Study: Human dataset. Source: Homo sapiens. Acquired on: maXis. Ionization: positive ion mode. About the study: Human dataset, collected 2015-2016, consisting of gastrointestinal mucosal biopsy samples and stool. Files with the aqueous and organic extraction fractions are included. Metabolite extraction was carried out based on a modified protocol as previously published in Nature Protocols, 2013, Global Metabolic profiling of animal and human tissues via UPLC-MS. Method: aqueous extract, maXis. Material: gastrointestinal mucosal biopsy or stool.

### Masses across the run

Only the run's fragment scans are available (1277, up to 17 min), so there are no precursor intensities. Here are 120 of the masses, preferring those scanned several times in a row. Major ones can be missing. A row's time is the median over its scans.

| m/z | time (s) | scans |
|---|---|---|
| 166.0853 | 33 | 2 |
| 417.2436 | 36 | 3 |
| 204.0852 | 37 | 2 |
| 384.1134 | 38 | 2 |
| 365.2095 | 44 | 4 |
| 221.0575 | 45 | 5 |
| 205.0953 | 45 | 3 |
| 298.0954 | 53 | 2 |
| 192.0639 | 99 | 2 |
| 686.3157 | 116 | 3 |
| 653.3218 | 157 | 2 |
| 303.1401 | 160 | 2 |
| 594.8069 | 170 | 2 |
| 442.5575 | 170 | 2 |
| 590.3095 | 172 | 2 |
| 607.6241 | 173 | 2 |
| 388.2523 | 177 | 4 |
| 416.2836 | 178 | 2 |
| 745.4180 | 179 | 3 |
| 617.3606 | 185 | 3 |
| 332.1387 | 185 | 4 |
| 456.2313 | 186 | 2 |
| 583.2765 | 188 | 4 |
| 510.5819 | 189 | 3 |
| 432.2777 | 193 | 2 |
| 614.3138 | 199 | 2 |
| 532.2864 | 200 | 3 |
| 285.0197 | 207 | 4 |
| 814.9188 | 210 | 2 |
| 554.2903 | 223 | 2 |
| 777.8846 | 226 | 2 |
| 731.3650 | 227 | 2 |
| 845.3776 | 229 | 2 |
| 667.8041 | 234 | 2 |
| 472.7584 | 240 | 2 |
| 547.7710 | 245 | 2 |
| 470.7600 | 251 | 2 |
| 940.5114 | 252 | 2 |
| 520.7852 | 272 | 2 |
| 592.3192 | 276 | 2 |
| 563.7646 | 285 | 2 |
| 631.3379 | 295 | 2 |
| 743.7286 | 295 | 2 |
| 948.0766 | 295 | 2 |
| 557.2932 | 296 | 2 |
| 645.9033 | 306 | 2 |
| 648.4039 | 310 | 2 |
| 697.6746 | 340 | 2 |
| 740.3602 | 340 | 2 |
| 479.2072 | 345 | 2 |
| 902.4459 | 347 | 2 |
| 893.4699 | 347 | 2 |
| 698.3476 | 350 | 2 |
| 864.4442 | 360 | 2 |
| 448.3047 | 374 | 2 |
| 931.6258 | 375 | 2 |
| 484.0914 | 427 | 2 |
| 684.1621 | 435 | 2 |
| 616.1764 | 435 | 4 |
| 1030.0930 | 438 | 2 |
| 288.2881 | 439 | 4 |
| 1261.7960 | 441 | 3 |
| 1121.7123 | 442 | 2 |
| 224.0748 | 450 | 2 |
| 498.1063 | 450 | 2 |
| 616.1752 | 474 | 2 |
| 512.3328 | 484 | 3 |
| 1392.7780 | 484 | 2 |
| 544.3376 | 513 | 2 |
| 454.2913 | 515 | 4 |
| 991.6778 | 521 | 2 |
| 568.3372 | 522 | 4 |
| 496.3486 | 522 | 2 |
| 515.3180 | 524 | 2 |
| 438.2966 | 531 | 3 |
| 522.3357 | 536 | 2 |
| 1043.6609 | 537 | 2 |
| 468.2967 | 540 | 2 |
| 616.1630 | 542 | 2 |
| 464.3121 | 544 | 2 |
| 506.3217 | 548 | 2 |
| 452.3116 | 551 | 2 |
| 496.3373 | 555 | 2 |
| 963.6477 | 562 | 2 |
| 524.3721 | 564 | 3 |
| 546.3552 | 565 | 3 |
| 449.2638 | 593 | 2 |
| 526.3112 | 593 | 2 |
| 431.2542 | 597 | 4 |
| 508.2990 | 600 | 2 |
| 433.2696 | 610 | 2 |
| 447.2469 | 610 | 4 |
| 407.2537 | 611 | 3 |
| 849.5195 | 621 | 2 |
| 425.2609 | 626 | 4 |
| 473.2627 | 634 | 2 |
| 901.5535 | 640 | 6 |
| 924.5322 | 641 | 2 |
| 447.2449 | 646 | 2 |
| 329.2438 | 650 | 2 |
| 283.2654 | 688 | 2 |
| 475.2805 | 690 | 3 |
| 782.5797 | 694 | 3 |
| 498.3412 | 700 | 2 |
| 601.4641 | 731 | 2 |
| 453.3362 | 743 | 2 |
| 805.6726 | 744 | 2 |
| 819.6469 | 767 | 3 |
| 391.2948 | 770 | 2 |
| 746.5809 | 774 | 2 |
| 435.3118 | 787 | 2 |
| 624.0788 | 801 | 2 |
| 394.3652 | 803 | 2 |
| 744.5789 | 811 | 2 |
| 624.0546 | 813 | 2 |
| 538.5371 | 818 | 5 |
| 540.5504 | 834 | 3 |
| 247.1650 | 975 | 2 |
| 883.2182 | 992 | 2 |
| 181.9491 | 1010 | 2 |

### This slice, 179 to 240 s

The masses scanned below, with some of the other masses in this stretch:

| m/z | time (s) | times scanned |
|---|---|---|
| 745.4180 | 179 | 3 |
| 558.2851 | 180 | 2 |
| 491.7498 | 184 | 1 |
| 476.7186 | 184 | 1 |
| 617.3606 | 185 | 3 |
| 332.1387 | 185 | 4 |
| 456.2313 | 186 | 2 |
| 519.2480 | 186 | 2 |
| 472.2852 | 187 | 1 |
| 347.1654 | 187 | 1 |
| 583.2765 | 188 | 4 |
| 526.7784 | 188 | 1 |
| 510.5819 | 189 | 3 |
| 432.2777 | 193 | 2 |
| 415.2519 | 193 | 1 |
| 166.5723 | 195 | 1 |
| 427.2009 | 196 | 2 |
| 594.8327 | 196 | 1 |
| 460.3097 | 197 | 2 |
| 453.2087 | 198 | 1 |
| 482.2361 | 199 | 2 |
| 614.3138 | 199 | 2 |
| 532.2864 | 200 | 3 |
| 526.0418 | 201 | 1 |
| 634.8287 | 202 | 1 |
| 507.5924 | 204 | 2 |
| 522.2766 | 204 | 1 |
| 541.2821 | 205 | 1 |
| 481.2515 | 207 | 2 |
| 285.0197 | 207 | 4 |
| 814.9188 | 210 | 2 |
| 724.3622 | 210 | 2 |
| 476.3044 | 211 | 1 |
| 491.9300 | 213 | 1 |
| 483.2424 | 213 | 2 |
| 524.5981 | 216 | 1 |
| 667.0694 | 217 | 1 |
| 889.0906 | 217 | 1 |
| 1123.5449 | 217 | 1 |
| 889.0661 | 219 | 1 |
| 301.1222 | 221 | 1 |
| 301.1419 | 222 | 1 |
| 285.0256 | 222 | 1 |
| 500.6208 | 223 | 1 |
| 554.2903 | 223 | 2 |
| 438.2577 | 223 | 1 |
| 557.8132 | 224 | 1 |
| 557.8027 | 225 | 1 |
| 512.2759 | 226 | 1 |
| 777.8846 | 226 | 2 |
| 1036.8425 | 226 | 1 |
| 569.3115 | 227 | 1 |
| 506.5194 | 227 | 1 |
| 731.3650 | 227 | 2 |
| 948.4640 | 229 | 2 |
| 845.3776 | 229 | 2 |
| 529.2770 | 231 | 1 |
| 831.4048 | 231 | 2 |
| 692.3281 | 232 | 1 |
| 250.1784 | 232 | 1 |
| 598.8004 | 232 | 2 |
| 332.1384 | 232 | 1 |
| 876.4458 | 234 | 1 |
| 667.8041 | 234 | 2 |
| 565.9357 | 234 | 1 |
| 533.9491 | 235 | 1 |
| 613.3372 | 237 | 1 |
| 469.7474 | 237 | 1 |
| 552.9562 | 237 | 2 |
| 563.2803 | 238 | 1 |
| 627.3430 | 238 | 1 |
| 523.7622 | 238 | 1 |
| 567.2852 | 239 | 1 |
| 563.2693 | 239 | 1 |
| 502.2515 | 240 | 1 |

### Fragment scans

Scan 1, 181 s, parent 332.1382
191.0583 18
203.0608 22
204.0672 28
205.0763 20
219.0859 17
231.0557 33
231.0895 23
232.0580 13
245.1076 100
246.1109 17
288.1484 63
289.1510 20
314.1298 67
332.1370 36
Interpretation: Likely formula C17H18FN3O3 ([M+H]+, ion C17H19FN3O3+). (p = 0.96). Likely class: Quinolines and derivatives.
Peak formulas, by exact mass: m/z 332.1370 C17H19FN3O3+ (precursor); m/z 314.1298 C17H17FN3O2+ (H2O lost); m/z 288.1484 C16H19FN3O+ (CO2 lost); m/z 231.0895 C16H11N2+; m/z 231.0557 C12H8FN2O2+; m/z 219.0859 C12H13NO3+•; m/z 203.0608 C11H8FN2O+

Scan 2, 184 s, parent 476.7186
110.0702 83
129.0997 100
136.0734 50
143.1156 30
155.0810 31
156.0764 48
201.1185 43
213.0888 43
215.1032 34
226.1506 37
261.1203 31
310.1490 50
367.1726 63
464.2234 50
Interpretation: Unassigned.

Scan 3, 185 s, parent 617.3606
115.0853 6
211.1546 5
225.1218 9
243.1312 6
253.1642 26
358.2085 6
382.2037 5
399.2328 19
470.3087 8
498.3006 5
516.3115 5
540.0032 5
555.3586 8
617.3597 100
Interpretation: Tentative composition C26H49N8O9+. (p = 0.68).
Peak formulas, by exact mass: m/z 617.3597 C26H49N8O9+ (precursor); m/z 555.3586 C25H47N8O6+ (CH2O3 lost); m/z 516.3115 C22H42N7O7+; m/z 498.3006 C22H40N7O6+; m/z 358.2085 C15H28N5O5+; m/z 225.1218 C11H17N2O3+; m/z 211.1546 C10H19N4O+; m/z 115.0853 C5H11N2O+

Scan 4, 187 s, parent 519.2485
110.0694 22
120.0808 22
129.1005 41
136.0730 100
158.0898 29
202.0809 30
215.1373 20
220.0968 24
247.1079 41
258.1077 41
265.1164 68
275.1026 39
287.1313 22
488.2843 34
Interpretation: Unknown.

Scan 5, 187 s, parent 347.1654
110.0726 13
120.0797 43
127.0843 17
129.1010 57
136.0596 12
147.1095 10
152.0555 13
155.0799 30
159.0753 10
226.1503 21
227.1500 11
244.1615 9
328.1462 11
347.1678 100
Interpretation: No annotation.

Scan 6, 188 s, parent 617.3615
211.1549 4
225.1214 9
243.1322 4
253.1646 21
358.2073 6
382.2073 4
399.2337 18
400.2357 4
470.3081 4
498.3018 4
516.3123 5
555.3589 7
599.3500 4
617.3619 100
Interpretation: Tentative composition C26H49N8O9+. (p = 0.68).
Peak formulas, by exact mass: m/z 617.3619 C26H49N8O9+ (precursor); m/z 599.3500 C26H47N8O8+ (H2O lost); m/z 555.3589 C25H47N8O6+ (CH2O3 lost); m/z 516.3123 C22H42N7O7+; m/z 498.3018 C22H40N7O6+; m/z 225.1214 C11H17N2O3+; m/z 211.1549 C10H19N4O+

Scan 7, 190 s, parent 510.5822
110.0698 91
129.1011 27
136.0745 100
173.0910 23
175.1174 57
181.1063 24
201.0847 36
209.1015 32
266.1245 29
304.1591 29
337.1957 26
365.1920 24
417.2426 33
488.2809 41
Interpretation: No annotation.

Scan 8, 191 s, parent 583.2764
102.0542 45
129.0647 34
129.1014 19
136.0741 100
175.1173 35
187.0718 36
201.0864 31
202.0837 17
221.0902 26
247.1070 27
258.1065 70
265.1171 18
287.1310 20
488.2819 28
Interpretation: Small ions: 129.0647 C5H9N2O2+, 102.0542 C4H8NO2+.

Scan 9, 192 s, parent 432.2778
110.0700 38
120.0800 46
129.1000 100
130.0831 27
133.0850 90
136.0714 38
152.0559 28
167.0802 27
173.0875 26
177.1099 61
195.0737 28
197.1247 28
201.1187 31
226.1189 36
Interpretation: The ion is C18H42NO10+. This scan alone may not settle the call.

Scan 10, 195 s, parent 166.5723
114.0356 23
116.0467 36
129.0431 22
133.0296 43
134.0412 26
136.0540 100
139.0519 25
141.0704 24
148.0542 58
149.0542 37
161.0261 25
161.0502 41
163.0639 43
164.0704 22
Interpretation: Unknown.

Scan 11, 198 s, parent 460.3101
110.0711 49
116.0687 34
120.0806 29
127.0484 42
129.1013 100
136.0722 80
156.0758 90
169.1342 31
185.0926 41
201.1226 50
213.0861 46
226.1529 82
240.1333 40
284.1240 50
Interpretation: Small ions: 116.0687 C5H10NO2+.

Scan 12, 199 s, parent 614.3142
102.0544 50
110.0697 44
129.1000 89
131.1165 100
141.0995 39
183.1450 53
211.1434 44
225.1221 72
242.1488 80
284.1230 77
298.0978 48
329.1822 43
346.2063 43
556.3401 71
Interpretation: Small ions: 102.0544 C4H8NO2+.

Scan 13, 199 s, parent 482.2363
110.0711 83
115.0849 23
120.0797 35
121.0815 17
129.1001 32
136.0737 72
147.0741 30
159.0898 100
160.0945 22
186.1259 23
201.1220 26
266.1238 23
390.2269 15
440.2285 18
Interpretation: Small ions: 115.0849 C5H11N2O+.

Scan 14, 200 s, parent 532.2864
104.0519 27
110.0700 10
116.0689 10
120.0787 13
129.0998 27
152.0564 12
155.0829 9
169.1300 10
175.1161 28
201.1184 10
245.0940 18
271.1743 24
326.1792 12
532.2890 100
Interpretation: Small ions: 116.0689 C5H10NO2+.

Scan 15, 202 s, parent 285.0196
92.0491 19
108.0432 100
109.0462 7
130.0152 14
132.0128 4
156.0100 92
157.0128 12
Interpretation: Tentatively Sulfachloropyridazine, Nc1ccc(S(=O)(=O)Nc2ccc(Cl)nn2)cc1 (C10H9ClN4O2S, [M+H]+). (p = 0.52). Likely class: Benzene and substituted derivatives.
Possible structures for C10H9ClN4O2S [M+H]+ (probability): 0.52 Sulfachloropyridazine, Nc1ccc(S(=O)(=O)Nc2ccc(Cl)nn2)cc1; 0.04 Sulfaclozine, Nc1ccc(S(=O)(=O)Nc2cncc(Cl)n2)cc1; 0.44 something else
Peak formulas, by exact mass: m/z 156.0100 C6H6NO2S+; m/z 130.0152 C4H5ClN3+; m/z 108.0432 C6H6NO+; m/z 92.0491 C6H6N+

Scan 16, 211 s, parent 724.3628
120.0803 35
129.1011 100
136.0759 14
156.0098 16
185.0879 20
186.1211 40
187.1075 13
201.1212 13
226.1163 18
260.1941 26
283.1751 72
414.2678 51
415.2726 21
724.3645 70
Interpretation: Small ions: 136.0759 C8H10NO+.

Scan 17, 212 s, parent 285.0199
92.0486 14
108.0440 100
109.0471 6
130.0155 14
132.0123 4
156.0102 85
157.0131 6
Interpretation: Tentatively Sulfachloropyridazine, Nc1ccc(S(=O)(=O)Nc2ccc(Cl)nn2)cc1 (C10H9ClN4O2S, [M+H]+). (p = 0.52). Likely class: Benzene and substituted derivatives.
Possible structures for C10H9ClN4O2S [M+H]+ (probability): 0.52 Sulfachloropyridazine, Nc1ccc(S(=O)(=O)Nc2ccc(Cl)nn2)cc1; 0.04 Sulfaclozine, Nc1ccc(S(=O)(=O)Nc2cncc(Cl)n2)cc1; 0.44 something else
Peak formulas, by exact mass: m/z 156.0102 C6H6NO2S+; m/z 130.0155 C4H5ClN3+; m/z 108.0440 C6H6NO+; m/z 92.0486 C6H6N+

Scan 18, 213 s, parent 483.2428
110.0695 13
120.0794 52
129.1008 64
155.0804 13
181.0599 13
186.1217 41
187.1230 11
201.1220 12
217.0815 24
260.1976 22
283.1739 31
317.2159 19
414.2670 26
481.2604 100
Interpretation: Unknown.

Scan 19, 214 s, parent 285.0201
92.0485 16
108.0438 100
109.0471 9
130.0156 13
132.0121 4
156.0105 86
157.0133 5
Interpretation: Tentatively Sulfachloropyridazine, Nc1ccc(S(=O)(=O)Nc2ccc(Cl)nn2)cc1 (C10H9ClN4O2S, [M+H]+). (p = 0.52). Likely class: Benzene and substituted derivatives.
Possible structures for C10H9ClN4O2S [M+H]+ (probability): 0.52 Sulfachloropyridazine, Nc1ccc(S(=O)(=O)Nc2ccc(Cl)nn2)cc1; 0.04 Sulfaclozine, Nc1ccc(S(=O)(=O)Nc2cncc(Cl)n2)cc1; 0.44 something else
Peak formulas, by exact mass: m/z 156.0105 C6H6NO2S+; m/z 130.0156 C4H5ClN3+; m/z 108.0438 C6H6NO+; m/z 92.0485 C6H6N+

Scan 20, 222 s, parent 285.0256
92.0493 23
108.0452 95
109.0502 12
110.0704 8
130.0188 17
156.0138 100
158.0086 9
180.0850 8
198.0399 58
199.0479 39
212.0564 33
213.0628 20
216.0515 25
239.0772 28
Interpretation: Small ions: 92.0493 C6H6N+.

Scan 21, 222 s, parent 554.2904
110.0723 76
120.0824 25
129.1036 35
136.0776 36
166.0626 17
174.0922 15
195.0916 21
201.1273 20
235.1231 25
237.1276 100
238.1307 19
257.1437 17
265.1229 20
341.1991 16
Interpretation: No annotation.

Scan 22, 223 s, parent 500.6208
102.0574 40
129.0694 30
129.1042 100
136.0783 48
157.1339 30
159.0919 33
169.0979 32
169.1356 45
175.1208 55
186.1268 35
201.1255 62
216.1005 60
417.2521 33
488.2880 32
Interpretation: Small ions: 129.0694 C10H9+.

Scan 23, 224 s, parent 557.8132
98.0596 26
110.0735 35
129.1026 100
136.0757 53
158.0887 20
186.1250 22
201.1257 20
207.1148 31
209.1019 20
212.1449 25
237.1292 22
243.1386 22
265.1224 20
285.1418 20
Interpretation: Small ions: 136.0757 C8H10NO+. Possible markers: 136.0757 (tyrosine immonium).

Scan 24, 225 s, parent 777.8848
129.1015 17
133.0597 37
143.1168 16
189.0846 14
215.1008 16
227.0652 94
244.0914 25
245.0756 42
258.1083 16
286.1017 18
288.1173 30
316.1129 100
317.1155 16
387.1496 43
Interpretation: Unassigned.

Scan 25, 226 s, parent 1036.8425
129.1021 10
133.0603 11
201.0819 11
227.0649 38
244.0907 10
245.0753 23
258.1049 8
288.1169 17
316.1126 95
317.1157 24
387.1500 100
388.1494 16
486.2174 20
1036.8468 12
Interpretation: Unassigned.

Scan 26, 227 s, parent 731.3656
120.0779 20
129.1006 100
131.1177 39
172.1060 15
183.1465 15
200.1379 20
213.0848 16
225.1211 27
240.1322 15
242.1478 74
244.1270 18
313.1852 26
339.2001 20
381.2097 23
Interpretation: Small ions: 131.1177 C6H15N2O+. Formula candidates: C29H51N10O12+ 0.16.

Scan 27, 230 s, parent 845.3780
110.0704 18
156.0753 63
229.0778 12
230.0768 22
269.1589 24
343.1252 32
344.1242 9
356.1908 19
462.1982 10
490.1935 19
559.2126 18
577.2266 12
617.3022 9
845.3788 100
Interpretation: Tentative composition C37H53N10O13+. (p = 0.69).
Possible structures for C37H52N10O13 [M+H]+ (probability): 0.15 CC(=O)NC(C)C(=O)NC(CC(=O)O)C(=O)NC(CC(N)=O)C(=O)NC(Cc1ccccc1)C(=O)NC(CO)C(=O)NC(CC(C)C)C(=O)NC(Cc1cnc[nH]1)C(=O)O (in silico); 0.85 something else
Peak formulas, by exact mass: m/z 845.3788 C37H53N10O13+ (precursor); m/z 156.0753 C6H10N3O2+; m/z 110.0704 C5H8N3+

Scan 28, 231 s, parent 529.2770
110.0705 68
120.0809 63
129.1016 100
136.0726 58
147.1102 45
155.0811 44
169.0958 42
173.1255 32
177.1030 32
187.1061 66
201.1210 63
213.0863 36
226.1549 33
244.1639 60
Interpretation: Unassigned.

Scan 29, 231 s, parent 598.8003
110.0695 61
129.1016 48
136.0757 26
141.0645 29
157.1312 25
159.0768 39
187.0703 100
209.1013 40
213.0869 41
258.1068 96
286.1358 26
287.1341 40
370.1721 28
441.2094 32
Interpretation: Small ions: 141.0645 C6H9N2O2+, 136.0757 C8H10NO+. Possible markers: 136.0757 (tyrosine immonium).

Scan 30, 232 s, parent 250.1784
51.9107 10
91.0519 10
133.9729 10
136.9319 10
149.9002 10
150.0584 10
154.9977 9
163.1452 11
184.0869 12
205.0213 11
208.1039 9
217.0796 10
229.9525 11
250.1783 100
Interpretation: Tentative composition C13H25NNaO2+. Another ion of the same compound would help confirm this.

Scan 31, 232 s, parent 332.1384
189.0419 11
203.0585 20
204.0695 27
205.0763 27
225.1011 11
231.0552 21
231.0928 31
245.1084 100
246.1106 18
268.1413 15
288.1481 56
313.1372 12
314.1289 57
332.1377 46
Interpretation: Likely formula C17H18FN3O3 ([M+H]+, ion C17H19FN3O3+). (p = 1.00). Likely class: Quinolines and derivatives.
Peak formulas, by exact mass: m/z 332.1377 C17H19FN3O3+ (precursor); m/z 314.1289 C17H17FN3O2+ (H2O lost); m/z 288.1481 C16H19FN3O+ (CO2 lost); m/z 268.1413 C16H18N3O+ (CHFO2 lost); m/z 245.1084 C14H14FN2O+ (C3H5NO2 lost); m/z 231.0928 C13H12FN2O+; m/z 231.0552 C12H8FN2O2+; m/z 204.0695 C11H9FN2O+•; m/z 189.0419 C10H7NO3+•

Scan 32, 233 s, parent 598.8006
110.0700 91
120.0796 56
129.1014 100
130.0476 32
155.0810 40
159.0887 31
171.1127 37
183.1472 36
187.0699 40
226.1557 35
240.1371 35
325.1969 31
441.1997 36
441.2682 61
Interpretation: Unassigned.

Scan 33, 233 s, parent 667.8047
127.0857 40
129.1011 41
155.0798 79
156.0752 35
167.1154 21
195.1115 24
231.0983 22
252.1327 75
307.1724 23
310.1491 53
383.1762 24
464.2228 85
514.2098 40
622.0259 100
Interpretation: No annotation.

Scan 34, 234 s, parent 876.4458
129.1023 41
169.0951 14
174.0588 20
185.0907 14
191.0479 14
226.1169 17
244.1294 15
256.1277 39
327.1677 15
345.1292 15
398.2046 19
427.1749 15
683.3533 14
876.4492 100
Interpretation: Not annotated.

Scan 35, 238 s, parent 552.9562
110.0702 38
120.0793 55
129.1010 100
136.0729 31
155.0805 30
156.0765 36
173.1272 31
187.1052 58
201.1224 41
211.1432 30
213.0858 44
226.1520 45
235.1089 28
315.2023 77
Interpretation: No confident match or formula.

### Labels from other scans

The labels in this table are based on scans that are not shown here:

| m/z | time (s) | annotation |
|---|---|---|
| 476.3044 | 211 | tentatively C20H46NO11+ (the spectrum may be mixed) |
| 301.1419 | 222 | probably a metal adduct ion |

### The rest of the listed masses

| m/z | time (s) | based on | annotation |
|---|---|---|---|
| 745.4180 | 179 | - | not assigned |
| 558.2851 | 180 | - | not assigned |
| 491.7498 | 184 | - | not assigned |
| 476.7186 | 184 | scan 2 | not assigned |
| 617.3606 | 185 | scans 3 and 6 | tentatively C26H49N8O9+ |
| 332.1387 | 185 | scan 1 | probably C17H18FN3O3 [M+H]+ |
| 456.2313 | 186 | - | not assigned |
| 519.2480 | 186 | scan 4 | not assigned |
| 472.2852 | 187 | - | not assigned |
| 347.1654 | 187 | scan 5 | not assigned |
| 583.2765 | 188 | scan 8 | not assigned |
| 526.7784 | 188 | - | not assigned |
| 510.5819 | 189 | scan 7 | not assigned |
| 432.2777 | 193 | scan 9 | probably C18H42NO10+ |
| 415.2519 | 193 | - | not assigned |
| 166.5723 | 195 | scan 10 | not assigned |
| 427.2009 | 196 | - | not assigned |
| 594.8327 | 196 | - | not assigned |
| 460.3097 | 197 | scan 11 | not assigned |
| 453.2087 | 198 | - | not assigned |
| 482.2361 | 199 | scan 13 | not assigned |
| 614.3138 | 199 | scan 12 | not assigned |
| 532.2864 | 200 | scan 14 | not assigned |
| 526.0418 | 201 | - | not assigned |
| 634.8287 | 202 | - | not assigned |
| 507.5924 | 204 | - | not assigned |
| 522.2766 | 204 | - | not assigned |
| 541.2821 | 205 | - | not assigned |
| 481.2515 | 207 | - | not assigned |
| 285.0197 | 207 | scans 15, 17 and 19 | tentatively Sulfachloropyridazine, C10H9ClN4O2S [M+H]+, often an added standard |
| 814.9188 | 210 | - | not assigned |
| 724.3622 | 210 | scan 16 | not assigned |
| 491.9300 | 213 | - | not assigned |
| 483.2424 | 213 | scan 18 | not assigned |
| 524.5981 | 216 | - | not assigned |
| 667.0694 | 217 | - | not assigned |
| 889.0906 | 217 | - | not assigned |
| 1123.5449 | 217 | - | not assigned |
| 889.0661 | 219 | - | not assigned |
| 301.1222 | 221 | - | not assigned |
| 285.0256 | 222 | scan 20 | not assigned |
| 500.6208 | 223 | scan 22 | not assigned |
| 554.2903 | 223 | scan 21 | not assigned |
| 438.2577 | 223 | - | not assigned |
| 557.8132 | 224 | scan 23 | not assigned |
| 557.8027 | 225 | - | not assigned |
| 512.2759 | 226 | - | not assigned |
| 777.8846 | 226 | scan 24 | not assigned |
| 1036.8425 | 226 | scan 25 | not assigned |
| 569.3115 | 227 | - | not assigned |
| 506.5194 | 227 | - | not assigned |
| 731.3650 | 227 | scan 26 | not assigned |
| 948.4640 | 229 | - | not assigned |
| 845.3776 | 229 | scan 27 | tentatively C37H53N10O13+ |
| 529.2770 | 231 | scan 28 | not assigned |
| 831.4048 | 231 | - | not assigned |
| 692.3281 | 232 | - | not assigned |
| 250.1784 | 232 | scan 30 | tentatively C13H25NNaO2+ |
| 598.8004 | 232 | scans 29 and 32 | not assigned |
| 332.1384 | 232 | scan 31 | probably C17H18FN3O3 [M+H]+ |
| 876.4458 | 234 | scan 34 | not assigned |
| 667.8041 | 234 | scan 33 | not assigned |
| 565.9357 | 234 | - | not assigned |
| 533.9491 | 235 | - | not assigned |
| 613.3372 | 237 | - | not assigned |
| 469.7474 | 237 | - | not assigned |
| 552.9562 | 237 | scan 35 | not assigned |
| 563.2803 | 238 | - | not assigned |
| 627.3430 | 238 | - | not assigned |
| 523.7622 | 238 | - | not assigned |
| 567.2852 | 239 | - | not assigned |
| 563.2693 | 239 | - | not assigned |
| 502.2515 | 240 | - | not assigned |